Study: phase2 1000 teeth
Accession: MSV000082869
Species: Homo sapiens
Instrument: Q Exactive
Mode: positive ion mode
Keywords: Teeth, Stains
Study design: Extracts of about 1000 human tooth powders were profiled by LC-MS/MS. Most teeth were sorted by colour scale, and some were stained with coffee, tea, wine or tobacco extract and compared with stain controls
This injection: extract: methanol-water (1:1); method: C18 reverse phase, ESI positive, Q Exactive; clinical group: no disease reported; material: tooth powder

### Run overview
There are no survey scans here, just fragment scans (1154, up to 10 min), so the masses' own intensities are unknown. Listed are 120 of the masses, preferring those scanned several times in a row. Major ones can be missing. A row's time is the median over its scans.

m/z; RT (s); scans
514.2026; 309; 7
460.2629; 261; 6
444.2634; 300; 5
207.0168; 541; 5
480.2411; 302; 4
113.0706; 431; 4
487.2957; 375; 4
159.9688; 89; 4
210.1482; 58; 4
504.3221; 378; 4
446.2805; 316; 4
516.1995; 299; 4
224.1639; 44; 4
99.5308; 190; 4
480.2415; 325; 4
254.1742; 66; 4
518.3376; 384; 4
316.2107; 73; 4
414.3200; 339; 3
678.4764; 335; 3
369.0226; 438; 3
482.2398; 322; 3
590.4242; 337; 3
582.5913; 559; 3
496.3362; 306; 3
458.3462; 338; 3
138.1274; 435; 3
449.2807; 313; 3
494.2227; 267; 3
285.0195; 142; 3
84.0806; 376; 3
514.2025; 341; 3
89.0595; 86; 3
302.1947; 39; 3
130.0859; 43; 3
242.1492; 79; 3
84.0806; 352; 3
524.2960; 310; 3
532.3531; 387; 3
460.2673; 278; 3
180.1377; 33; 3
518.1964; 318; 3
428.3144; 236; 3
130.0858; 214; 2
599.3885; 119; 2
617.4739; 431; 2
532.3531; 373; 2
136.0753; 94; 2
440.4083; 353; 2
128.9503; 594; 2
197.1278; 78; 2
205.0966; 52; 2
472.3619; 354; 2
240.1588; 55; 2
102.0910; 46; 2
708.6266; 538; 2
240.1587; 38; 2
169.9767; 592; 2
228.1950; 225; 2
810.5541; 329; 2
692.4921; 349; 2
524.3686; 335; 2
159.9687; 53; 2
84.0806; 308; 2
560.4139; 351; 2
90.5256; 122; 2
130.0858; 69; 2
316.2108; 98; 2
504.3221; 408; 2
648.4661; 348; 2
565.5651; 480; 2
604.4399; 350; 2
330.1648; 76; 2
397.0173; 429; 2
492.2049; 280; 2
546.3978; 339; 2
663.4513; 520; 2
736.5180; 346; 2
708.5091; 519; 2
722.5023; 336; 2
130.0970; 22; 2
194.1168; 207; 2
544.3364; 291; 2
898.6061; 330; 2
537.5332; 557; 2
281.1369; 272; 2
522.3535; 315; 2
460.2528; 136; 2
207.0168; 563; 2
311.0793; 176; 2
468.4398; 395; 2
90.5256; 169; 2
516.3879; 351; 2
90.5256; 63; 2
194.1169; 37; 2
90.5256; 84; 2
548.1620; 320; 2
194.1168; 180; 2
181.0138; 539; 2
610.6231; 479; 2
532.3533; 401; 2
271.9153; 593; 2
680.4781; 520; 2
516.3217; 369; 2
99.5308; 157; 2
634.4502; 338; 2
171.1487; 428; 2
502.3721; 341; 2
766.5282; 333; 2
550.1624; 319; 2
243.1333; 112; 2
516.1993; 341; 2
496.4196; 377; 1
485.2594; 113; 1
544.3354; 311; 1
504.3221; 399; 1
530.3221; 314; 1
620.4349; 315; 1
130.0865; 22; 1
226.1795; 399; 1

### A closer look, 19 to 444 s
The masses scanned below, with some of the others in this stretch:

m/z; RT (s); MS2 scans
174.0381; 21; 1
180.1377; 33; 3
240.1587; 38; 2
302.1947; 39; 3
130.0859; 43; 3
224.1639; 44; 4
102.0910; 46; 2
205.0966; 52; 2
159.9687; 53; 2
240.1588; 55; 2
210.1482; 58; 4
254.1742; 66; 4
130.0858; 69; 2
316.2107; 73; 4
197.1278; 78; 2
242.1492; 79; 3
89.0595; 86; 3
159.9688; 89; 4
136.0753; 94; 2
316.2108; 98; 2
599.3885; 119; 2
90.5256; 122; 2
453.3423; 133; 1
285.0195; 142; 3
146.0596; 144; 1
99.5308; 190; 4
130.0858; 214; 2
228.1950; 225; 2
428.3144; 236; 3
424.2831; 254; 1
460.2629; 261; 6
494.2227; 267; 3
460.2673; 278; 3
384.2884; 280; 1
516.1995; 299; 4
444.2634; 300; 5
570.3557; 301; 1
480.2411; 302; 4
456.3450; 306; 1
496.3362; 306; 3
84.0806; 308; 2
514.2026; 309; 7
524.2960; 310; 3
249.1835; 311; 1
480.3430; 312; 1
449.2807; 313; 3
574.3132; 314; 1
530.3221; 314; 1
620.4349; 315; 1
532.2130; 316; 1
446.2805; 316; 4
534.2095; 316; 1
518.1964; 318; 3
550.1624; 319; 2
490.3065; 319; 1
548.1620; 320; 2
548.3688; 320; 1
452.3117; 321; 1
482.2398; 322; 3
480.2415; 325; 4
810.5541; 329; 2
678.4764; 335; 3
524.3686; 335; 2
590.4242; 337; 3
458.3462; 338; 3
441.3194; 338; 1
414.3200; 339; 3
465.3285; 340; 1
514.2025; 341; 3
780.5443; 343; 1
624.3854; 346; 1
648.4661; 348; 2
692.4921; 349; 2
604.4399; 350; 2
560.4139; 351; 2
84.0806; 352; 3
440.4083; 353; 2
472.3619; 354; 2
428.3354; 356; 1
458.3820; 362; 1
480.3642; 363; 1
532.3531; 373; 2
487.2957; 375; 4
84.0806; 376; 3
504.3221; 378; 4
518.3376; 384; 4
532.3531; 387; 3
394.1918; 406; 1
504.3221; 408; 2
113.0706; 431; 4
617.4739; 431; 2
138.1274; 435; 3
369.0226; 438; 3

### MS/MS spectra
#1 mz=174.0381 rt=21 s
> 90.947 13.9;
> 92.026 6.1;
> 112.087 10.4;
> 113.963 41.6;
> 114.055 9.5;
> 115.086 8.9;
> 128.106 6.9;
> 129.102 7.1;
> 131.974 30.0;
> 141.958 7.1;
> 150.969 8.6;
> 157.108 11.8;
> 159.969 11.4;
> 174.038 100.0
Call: Ion formula C5H5N5NaO+; adduct and structure open. This ion alone may not settle the call.

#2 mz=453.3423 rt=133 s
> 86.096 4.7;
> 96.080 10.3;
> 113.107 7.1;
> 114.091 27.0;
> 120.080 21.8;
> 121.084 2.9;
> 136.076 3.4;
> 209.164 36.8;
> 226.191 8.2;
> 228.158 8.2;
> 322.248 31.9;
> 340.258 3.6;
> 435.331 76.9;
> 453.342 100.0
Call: Ion formula C24H45N4O4+; adduct and structure open. Confidence 0.99. Class: Lactams.
Fragment ions:
m/z 453.342 C24H45N4O4+ (precursor)
m/z 435.331 C24H43N4O3+ loss of H2O
m/z 340.258 C18H34N3O3+ loss of C6H11NO
m/z 322.248 C18H32N3O2+ loss of C6H13NO2
m/z 228.158 C12H22NO3+
m/z 226.191 C12H24N3O+
m/z 209.164 C12H21N2O+
m/z 136.076 C8H10NO+
m/z 120.080 C8H10N+
m/z 114.091 C6H12NO+
m/z 113.107 C6H13N2+
m/z 96.080 C6H10N+
m/z 86.096 C5H12N+

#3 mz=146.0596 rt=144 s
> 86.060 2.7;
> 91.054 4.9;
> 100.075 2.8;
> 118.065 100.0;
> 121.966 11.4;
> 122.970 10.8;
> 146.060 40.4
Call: Ion formula C9H8NO+; adduct and structure open. Confidence 1.00.
Fragment ions:
m/z 146.060 C9H8NO+ (precursor)
m/z 118.065 C8H8N+ loss of CO
m/z 91.054 C7H7+ loss of C2HNO

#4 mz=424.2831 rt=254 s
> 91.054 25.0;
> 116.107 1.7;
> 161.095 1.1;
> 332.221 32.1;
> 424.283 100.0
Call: Ion formula C27H38NO3+; adduct and structure open. Confidence 0.99.
Fragment ions:
m/z 424.283 C27H38NO3+ (precursor)
m/z 332.221 C20H30NO3+ loss of C7H8
m/z 116.107 C6H14NO+
m/z 91.054 C7H7+

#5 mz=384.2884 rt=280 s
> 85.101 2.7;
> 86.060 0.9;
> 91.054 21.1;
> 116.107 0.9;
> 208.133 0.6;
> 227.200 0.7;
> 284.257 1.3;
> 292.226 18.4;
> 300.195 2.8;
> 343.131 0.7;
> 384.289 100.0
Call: Ion formula C25H38NO2+; adduct and structure open. Confidence 1.00. Class: Benzene and substituted derivatives.
Fragment ions:
m/z 384.289 C25H38NO2+ (precursor)
m/z 300.195 C19H26NO2+ loss of C6H12
m/z 292.226 C18H30NO2+ loss of C7H8
m/z 284.257 C17H34NO2+ loss of C8H4
m/z 116.107 C6H14NO+
m/z 91.054 C7H7+
m/z 86.060 C4H8NO+
m/z 85.101 C6H13+

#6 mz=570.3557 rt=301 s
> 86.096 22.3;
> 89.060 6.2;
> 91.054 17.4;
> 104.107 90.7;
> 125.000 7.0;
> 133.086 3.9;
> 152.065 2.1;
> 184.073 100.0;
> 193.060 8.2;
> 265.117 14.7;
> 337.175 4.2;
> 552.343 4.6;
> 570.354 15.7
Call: [M+H]+ of LPC 22:5, C30H52NO7P (rule-based lipid annotation). Double-bond position and branching are not determined.
Fragment ions:
m/z 570.354 C30H53NO7P+ (precursor)
m/z 552.343 C30H51NO6P+ loss of H2O
m/z 184.073 C5H15NO4P+
m/z 125.000 C2H6O4P+
m/z 104.107 C5H14NO+
m/z 91.054 C7H7+
m/z 86.096 C5H12N+

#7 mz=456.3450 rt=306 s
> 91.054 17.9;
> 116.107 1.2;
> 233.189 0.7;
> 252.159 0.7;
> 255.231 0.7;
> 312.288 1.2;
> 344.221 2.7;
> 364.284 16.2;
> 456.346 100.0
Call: Ion C29H46NO3+, likely [M]+ of C29H46NO3; structure open. Confidence 0.92.
Fragment ions:
m/z 456.346 C29H46NO3+ (precursor)
m/z 364.284 C22H38NO3+ loss of C7H8
m/z 344.221 C21H30NO3+ loss of C8H16
m/z 312.288 C19H38NO2+ loss of C10H8O
m/z 116.107 C6H14NO+
m/z 91.054 C7H7+
Possible structures for C29H46NO3 [M]+ (probability):
CC(C)(C)CC(C)(C)c1ccc(OCCOCCOCC[N+](C)(C)Cc2ccccc2)cc1 (in silico): 0.21
something else: 0.79

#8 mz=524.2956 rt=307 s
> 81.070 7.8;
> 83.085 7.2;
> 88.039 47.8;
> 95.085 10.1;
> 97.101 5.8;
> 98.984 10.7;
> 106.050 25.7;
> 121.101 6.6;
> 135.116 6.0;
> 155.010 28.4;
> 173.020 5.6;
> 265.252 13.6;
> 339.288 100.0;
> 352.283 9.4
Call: C24H46NO9P, [M+H]+: LPS 18:1 or an isomer (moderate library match). Belongs to lysophosphatidylserine.
Fragment ions:
m/z 352.283 C21H38NO3+ loss of C3H9O6P
m/z 339.288 C21H39O3+ loss of C3H8NO6P
m/z 265.252 C18H33O+
m/z 173.020 C3H10O6P+
m/z 155.010 C3H8O5P+
m/z 121.101 C9H13+
m/z 106.050 C3H8NO3+
m/z 98.984 H4O4P+
m/z 88.039 C3H6NO2+
m/z 81.070 C6H9+

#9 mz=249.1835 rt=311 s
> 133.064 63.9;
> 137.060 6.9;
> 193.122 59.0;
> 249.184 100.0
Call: [M+H]+ of C16H24O2; best candidate, uncertain: 3',5'-Bis(tert-butyl)-4'-hydroxyacetophenone, CC(=O)c1cc(C(C)(C)C)c(O)c(C(C)(C)C)c1. Confidence 0.59.
Fragment ions:
m/z 249.184 C16H25O2+ (precursor)
m/z 193.122 C12H17O2+ loss of C4H8
m/z 137.060 C8H9O2+ loss of C8H16
m/z 133.064 C9H9O+ loss of C7H16O
Possible structures for C16H24O2 [M+H]+ (probability):
3',5'-Bis(tert-butyl)-4'-hydroxyacetophenone, CC(=O)c1cc(C(C)(C)C)c(O)c(C(C)(C)C)c1: 0.59
2,5-bis(3-methylbutyl)cyclohexa-2,5-diene-1,4-dione, CC(C)CCC1=CC(=O)C(CCC(C)C)=CC1=O: 0.05
1-(3,5-dibutyl-4-hydroxyphenyl)ethanone, CCCCc1cc(C(C)=O)cc(CCCC)c1O: 0.03
something else: 0.33

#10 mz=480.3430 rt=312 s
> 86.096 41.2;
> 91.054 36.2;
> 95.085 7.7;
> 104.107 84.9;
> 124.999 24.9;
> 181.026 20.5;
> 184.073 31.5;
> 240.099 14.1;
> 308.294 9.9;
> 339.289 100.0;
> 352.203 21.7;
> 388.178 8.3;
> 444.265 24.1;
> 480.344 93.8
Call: Ion C24H51NO6P+, likely [M+H]+ of C24H50NO6P; structure open. Confidence 0.93. Class: Glycerophospholipids.
Fragment ions:
m/z 480.344 C24H51NO6P+ (precursor)
m/z 339.289 C21H39O3+
m/z 308.294 C20H38NO+
m/z 240.099 C8H19NO5P+
m/z 184.073 C5H15NO4P+
m/z 181.026 C5H10O5P+
m/z 124.999 C2H6O4P+
m/z 104.107 C5H14NO+
m/z 95.085 C7H11+
m/z 91.054 C7H7+
m/z 86.096 C5H12N+

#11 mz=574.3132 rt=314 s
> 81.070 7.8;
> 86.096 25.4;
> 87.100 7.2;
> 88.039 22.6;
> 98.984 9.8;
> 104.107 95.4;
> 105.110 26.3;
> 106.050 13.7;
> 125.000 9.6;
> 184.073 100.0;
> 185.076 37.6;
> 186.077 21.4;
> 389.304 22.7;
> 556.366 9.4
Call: Probably LPS 22:4, C28H48NO9P, as [M+H]+. Confidence 0.71.
Fragment ions:
m/z 389.304 C25H41O3+ loss of C3H8NO6P
m/z 184.073 C5H15NO4P+
m/z 125.000 C2H6O4P+
m/z 106.050 C3H8NO3+
m/z 104.107 C5H14NO+
m/z 98.984 H4O4P+
m/z 88.039 C3H6NO2+
m/z 86.096 C5H12N+
m/z 81.070 C6H9+

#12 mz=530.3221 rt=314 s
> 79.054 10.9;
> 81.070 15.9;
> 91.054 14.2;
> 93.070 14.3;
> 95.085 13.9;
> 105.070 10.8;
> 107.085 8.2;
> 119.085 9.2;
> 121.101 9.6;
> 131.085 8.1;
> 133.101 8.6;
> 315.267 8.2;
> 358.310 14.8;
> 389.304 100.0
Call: Level 3: LPE 22:4 | C27H48NO7P | [M+H]+.
Fragment ions:
m/z 389.304 C25H41O3+ loss of C2H8NO4P
m/z 358.310 C24H40NO+ loss of C3H9O6P
m/z 315.267 C22H35O+
m/z 133.101 C10H13+
m/z 131.085 C10H11+
m/z 121.101 C9H13+
m/z 119.085 C9H11+
m/z 107.085 C8H11+
m/z 105.070 C8H9+
m/z 95.085 C7H11+
m/z 93.070 C7H9+
m/z 91.054 C7H7+
m/z 81.070 C6H9+
m/z 79.054 C6H7+

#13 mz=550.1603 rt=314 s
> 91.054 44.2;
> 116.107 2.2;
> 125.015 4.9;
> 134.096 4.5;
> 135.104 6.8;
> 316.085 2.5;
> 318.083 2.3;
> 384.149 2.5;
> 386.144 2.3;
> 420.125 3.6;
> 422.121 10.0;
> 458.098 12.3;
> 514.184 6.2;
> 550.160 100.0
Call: Losses from the precursor: HCl to 514.184. By mass alone: 134.096 C9H12N+, 116.107 C6H14NO+, 91.054 C7H7+.

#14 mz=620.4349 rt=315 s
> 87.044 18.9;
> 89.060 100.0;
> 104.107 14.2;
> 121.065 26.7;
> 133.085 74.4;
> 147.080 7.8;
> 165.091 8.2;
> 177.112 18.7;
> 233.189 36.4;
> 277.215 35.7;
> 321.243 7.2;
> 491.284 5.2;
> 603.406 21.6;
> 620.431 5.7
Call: Ion formula C32H62NO10+; adduct and structure open. Confidence 0.99. Class: Benzene and substituted derivatives.
Fragment ions:
m/z 620.431 C32H62NO10+ (precursor)
m/z 491.284 C24H43O10+ loss of C8H19N
m/z 277.215 C18H29O2+
m/z 233.189 C16H25O+
m/z 177.112 C8H17O4+
m/z 165.091 C10H13O2+
m/z 147.080 C10H11O+
m/z 133.085 C6H13O3+
m/z 121.065 C8H9O+
m/z 89.060 C4H9O2+
m/z 87.044 C4H7O2+

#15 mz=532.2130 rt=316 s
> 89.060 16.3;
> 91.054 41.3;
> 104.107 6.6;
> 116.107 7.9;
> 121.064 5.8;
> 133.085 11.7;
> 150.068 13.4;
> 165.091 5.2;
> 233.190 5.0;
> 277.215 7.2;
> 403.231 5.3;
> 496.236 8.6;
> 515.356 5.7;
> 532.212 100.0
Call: Losses from the precursor: HCl to 496.236. By mass alone: 165.091 C10H13O2+, 133.085 C6H13O3+, 121.064 C8H9O+, 116.107 C6H14NO+, 104.107 C5H14NO+, 91.054 C7H7+, 89.060 C4H9O2+.

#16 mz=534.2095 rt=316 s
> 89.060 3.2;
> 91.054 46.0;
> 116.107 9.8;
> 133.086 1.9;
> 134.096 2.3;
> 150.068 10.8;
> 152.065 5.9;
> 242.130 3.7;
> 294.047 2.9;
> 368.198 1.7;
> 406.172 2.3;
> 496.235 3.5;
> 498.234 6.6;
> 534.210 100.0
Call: Losses from the precursor: HCl to 498.234. By mass alone: 134.096 C9H12N+, 116.107 C6H14NO+, 91.054 C7H7+, 89.060 C4H9O2+.

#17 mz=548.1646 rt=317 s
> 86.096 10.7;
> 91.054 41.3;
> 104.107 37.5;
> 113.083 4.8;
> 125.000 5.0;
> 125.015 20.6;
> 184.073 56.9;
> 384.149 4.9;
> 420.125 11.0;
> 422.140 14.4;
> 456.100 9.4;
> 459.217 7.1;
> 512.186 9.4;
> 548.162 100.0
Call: By mass alone: 104.107 C5H14NO+, 91.054 C7H7+, 86.096 C5H12N+.

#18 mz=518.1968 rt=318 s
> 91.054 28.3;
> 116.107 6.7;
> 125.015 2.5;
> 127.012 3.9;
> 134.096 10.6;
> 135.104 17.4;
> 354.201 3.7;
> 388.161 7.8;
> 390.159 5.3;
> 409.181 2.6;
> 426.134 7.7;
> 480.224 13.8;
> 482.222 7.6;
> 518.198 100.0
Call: By mass alone: 134.096 C9H12N+, 116.107 C6H14NO+, 91.054 C7H7+.

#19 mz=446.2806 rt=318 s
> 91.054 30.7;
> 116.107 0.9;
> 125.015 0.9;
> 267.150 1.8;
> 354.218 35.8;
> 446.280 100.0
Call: [M]+ of C27H41ClNO2; best candidate, uncertain: Strepthonium A, CC(C)(C)CC(C)(C)c1ccc(OCCOCC[N+](C)(C)Cc2ccccc2)c(Cl)c1. Confidence 0.65. Class: Benzene and substituted derivatives.
Fragment ions:
m/z 446.280 C27H41ClNO2+ (precursor)
m/z 354.218 C20H33ClNO2+ loss of C7H8
m/z 267.150 C16H24ClO+ loss of C11H17NO
m/z 91.054 C7H7+
Possible structures for C27H41ClNO2 [M]+ (probability):
Strepthonium A, CC(C)(C)CC(C)(C)c1ccc(OCCOCC[N+](C)(C)Cc2ccccc2)c(Cl)c1: 0.65
something else: 0.35

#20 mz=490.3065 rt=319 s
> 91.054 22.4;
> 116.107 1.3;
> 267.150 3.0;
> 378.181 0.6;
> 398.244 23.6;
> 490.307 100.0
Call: Formula candidates: C28H45NO4P+ 0.38. By mass alone: 116.107 C6H14NO+, 91.054 C7H7+.

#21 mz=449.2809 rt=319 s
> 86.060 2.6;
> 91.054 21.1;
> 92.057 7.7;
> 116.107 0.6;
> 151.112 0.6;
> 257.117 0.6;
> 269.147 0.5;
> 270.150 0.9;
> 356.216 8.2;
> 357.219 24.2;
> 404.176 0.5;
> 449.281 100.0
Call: Formula candidates: C25H41N2O3S+ 0.11. By mass alone: 91.054 C7H7+, 86.060 C4H8NO+.

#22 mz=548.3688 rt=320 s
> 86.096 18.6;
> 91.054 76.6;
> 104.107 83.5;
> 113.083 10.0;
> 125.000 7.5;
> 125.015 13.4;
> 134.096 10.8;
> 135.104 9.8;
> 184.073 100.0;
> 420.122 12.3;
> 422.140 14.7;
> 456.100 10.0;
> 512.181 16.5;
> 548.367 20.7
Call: LPC 20:2, C28H54NO7P, [M+H]+; lysophosphatidylcholine by its class-specific fragments. The chain is known only by its carbons and double bonds.
Fragment ions:
m/z 548.367 C28H55NO7P+ (precursor)
m/z 184.073 C5H15NO4P+
m/z 134.096 C9H12N+
m/z 125.000 C2H6O4P+
m/z 104.107 C5H14NO+
m/z 91.054 C7H7+
m/z 86.096 C5H12N+

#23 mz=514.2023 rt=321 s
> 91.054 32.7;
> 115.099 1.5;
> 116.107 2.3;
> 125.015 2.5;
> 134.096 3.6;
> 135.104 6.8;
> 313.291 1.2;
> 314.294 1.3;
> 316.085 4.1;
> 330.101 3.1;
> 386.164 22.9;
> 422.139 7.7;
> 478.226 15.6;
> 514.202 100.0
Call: Ion formula C25H33NNaO9+; adduct and structure open. This ion alone may not settle the call. Confidence 0.97.
Fragment ions:
m/z 514.202 C25H33NNaO9+ (precursor)
m/z 422.139 C18H25NNaO9+ loss of C7H8
m/z 135.104 C9H13N+•
m/z 134.096 C9H12N+
m/z 116.107 C6H14NO+
m/z 91.054 C7H7+

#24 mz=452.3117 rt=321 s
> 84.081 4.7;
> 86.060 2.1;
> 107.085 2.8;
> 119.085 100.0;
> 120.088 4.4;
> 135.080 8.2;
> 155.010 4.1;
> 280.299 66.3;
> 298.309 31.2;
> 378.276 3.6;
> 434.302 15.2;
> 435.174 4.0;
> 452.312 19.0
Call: A weak lead: LPE O-17:1, C22H46NO6P, [M+H]+. Confidence 0.61.
Fragment ions:
m/z 452.312 C22H47NO6P+ (precursor)
m/z 434.302 C22H45NO5P+ loss of H2O
m/z 298.309 C19H40NO+ loss of C3H7O5P
m/z 280.299 C19H38N+ loss of C3H9O6P
m/z 155.010 C3H8O5P+
m/z 135.080 C9H11O+
m/z 119.085 C9H11+
m/z 84.081 C5H10N+

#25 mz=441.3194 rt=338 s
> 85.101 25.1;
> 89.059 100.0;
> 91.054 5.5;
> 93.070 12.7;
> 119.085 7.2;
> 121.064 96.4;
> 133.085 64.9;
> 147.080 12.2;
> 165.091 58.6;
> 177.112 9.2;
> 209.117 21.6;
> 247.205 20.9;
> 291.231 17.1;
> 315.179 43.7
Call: Ion formula C25H45O6+; adduct and structure open. Confidence 0.99. Class: Benzene and substituted derivatives.
Fragment ions:
m/z 315.179 C16H27O6+ loss of C9H18
m/z 291.231 C19H31O2+ loss of C6H14O4
m/z 247.205 C17H27O+ loss of C8H18O5
m/z 209.117 C12H17O3+
m/z 165.091 C10H13O2+
m/z 147.080 C10H11O+
m/z 121.064 C8H9O+
m/z 119.085 C9H11+
m/z 93.070 C7H9+
m/z 91.054 C7H7+
m/z 85.101 C6H13+

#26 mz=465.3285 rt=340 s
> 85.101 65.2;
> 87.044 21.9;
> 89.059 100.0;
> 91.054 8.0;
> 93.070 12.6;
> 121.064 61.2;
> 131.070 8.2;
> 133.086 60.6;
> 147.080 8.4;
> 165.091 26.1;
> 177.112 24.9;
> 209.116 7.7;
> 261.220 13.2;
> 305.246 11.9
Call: By mass alone: 165.091 C10H13O2+, 133.086 C6H13O3+, 131.070 C6H11O3+, 121.064 C8H9O+, 93.070 C7H9+, 91.054 C7H7+, 89.059 C4H9O2+, 87.044 C4H7O2+, 85.101 C6H13+.

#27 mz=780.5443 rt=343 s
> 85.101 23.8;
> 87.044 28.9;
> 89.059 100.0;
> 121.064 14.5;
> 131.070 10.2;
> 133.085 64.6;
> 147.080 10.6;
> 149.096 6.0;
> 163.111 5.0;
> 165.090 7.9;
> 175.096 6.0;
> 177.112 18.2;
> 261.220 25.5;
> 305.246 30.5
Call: Ion C40H78NO13+, likely [M+NH4]+ of C40H74O13; structure open. Confidence 0.91.
Fragment ions:
m/z 305.246 C20H33O2+
m/z 261.220 C18H29O+
m/z 177.112 C8H17O4+
m/z 175.096 C8H15O4+
m/z 165.090 C10H13O2+
m/z 163.111 C11H15O+
m/z 149.096 C10H13O+
m/z 147.080 C10H11O+
m/z 133.085 C6H13O3+
m/z 131.070 C6H11O3+
m/z 121.064 C8H9O+
m/z 89.059 C4H9O2+
m/z 87.044 C4H7O2+
m/z 85.101 C6H13+
Possible structures for C40H74O13 [M+NH4]+ (probability):
CCCCCCCCCCc1ccc(OCCOCCOCCOCCOCCOCCOCCOCCOCCOCCOCCOCCO)cc1 (in silico): 0.13
something else: 0.87

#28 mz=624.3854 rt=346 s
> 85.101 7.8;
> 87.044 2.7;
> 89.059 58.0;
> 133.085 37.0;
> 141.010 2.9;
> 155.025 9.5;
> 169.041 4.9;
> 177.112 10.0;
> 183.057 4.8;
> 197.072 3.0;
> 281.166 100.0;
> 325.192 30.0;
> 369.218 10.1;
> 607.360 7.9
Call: Level 4: C30H59NO10P+.
Fragment ions:
m/z 607.360 C30H56O10P+ loss of NH3
m/z 325.192 C18H30O3P+
m/z 177.112 C8H17O4+
m/z 133.085 C6H13O3+
m/z 89.059 C4H9O2+
m/z 85.101 C6H13+

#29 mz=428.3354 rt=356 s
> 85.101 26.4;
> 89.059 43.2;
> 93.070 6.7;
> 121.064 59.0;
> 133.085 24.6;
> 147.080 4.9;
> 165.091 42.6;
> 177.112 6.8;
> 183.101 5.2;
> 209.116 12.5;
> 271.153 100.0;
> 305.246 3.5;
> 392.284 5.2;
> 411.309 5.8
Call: Ion formula C24H46NO5+; adduct and structure open. Confidence 1.00.
Fragment ions:
m/z 411.309 C24H43O5+ loss of NH3
m/z 271.153 C14H23O5+ loss of C10H23N
m/z 209.116 C12H17O3+
m/z 183.101 C10H15O3+
m/z 165.091 C10H13O2+
m/z 147.080 C10H11O+
m/z 121.064 C8H9O+
m/z 93.070 C7H9+
m/z 85.101 C6H13+

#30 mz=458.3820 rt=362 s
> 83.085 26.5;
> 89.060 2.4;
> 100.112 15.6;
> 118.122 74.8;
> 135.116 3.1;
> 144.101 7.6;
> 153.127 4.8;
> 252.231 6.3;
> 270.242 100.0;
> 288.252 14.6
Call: Ion formula C26H52NO5+; adduct and structure open. Confidence 1.00. Class: Fatty Acyls.
Fragment ions:
m/z 288.252 C16H34NO3+ loss of C10H18O2
m/z 270.242 C16H32NO2+ loss of C10H20O3
m/z 252.231 C16H30NO+
m/z 153.127 C10H17O+
m/z 144.101 C7H14NO2+
m/z 118.122 C6H16NO+
m/z 100.112 C6H14N+
m/z 83.085 C6H11+

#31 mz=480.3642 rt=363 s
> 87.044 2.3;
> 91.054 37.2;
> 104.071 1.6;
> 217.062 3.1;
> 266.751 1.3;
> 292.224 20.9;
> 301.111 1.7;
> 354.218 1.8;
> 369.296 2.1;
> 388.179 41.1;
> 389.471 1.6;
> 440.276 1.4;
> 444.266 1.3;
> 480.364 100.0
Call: Ion C26H51NNaO5+, likely [M+Na]+ of C26H51NO5; structure open. Confidence 0.92. Class: Fatty Acyls. This ion alone may not settle the call.
Fragment ions:
m/z 480.364 C26H51NNaO5+ (precursor)
m/z 369.296 C20H42NaO4+ loss of C6H9NO
m/z 292.224 C16H31NNaO2+ loss of C10H20O3
m/z 91.054 C7H7+
m/z 87.044 C4H7O2+

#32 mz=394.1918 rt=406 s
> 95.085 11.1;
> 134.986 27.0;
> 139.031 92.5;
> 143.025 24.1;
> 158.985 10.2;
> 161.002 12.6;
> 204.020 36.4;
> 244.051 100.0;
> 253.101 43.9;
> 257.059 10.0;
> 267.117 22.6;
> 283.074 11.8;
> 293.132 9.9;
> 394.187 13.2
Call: Formula candidates: C25H29ClNO+ 0.26; C24H29NO2P+ 0.10. By mass alone: 95.085 C7H11+.

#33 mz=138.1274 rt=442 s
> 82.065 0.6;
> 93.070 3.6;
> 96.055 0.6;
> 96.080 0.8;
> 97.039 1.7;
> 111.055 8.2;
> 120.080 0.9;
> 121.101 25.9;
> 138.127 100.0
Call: Ion formula C9H16N+; adduct and structure open. Confidence 1.00.
Fragment ions:
m/z 138.127 C9H16N+ (precursor)
m/z 121.101 C9H13+ loss of NH3
m/z 93.070 C7H9+ loss of C2H7N

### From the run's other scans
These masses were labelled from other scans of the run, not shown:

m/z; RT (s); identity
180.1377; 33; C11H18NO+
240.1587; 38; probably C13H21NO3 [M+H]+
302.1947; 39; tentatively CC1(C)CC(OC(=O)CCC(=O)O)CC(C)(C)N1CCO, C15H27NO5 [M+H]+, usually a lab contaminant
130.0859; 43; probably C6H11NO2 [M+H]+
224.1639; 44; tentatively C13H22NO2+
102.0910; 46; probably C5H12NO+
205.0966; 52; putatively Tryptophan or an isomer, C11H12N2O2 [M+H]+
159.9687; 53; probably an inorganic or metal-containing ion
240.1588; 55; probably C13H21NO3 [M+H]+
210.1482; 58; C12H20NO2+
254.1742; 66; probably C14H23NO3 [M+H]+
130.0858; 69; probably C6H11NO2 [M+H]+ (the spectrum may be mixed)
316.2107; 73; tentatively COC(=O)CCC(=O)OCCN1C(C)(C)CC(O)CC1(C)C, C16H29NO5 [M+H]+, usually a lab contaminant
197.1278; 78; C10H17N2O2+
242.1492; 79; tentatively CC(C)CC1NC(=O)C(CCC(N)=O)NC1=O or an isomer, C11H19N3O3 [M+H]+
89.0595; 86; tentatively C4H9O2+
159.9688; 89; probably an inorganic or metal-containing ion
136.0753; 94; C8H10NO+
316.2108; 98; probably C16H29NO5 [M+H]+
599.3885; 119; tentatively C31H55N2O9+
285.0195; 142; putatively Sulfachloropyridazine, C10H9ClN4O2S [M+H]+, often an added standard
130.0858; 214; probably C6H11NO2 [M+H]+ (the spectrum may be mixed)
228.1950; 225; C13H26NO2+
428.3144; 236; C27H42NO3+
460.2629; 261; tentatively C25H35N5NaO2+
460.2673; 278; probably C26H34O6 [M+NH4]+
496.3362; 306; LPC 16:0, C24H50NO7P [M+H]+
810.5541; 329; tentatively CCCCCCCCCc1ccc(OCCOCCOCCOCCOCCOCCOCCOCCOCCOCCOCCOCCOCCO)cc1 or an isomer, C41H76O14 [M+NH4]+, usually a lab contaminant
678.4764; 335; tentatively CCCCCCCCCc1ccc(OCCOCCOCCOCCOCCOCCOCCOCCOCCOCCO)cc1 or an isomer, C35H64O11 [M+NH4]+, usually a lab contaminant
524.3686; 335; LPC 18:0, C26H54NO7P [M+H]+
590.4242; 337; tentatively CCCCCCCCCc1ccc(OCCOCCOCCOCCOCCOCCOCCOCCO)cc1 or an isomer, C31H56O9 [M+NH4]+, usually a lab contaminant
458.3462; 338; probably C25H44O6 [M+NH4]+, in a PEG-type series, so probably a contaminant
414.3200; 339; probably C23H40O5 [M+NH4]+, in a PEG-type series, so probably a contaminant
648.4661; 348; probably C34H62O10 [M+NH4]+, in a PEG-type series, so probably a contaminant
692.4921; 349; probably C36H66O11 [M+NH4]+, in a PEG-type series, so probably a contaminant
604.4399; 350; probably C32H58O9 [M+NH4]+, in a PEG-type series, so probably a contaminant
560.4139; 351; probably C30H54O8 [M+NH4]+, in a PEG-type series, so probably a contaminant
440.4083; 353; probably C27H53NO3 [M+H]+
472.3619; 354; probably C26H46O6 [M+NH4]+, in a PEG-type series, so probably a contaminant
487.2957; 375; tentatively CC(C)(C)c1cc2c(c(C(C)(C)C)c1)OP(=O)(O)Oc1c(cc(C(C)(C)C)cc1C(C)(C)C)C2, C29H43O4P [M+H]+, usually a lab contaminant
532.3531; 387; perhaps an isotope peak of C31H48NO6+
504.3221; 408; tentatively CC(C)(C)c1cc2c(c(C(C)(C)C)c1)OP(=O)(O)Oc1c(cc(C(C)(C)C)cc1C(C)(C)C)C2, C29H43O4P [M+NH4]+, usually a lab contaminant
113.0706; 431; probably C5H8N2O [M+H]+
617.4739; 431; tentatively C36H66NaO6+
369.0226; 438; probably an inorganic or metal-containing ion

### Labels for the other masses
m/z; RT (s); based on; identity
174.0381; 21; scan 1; probably C5H5N5NaO+
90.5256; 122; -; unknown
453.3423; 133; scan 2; C24H45N4O4+
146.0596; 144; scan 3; C9H8NO+
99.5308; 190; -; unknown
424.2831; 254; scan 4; C27H38NO3+
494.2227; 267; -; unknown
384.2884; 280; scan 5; C25H38NO2+
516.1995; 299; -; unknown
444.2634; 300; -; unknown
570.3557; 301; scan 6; LPC 22:5, C30H52NO7P [M+H]+
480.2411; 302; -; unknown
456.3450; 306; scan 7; probably C29H46NO3 [M]+
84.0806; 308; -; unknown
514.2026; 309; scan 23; probably C25H33NNaO9+
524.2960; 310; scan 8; tentatively LPS 18:1 or an isomer, C24H46NO9P [M+H]+
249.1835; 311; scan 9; tentatively 3',5'-Bis(tert-butyl)-4'-hydroxyacetophenone, C16H24O2 [M+H]+, usually a lab contaminant
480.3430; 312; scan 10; probably C24H50NO6P [M+H]+
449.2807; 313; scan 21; unknown
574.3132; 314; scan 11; likely LPS 22:4, C28H48NO9P [M+H]+
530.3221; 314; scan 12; LPE 22:4, C27H48NO7P [M+H]+
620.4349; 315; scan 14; C32H62NO10+
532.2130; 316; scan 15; unknown
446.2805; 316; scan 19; tentatively Strepthonium A, C27H41ClNO2 [M]+
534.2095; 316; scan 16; unknown
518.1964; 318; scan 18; unknown
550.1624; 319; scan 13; unknown
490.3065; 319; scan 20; unknown
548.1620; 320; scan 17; unknown
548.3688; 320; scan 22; LPC 20:2, C28H54NO7P [M+H]+
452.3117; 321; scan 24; tentatively LPE O-17:1, C22H46NO6P [M+H]+
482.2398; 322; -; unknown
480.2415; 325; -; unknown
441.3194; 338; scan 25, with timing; probably [M+H]+ of the molecule that gives 458.3462 (C25H44O6), in a PEG-type series, so probably a contaminant
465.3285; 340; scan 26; unknown
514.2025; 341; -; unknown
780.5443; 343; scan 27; probably C40H74O13 [M+NH4]+, in a PEG-type series, so probably a contaminant
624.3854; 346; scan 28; C30H59NO10P+, in a PEG-type series, so probably a contaminant
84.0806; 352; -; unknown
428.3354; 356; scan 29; C24H46NO5+, in a PEG-type series, so probably a contaminant
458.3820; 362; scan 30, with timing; probably [M+H]+ of the molecule that gives 480.3642 (C26H51NO5)
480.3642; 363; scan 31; probably C26H51NO5 [M+Na]+
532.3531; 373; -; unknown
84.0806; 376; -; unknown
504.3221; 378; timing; probably [M+NH4]+ of the molecule that gives 487.2957 (C29H43O4P), usually a lab contaminant
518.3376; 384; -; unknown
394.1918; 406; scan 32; unknown
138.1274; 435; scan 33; C9H16N+

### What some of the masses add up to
- At 338 s, 2 masses probably come from one molecule, C25H44O6, in a PEG-type series, so probably a contaminant: 458.3462 [M+NH4]+ and 441.3194 [M+H]+.
- At 363 s, 2 masses probably come from one molecule, C26H51NO5: 480.3642 [M+Na]+ and 458.3820 [M+H]+.
- At 375 s, 2 masses probably come from one molecule, tentatively CC(C)(C)c1cc2c(c(C(C)(C)C)c1)OP(=O)(O)Oc1c(cc(C(C)(C)C)cc1C(C)(C)C)C2 (C29H43O4P), usually a lab contaminant: 487.2957 [M+H]+ and 504.3221 [M+NH4]+.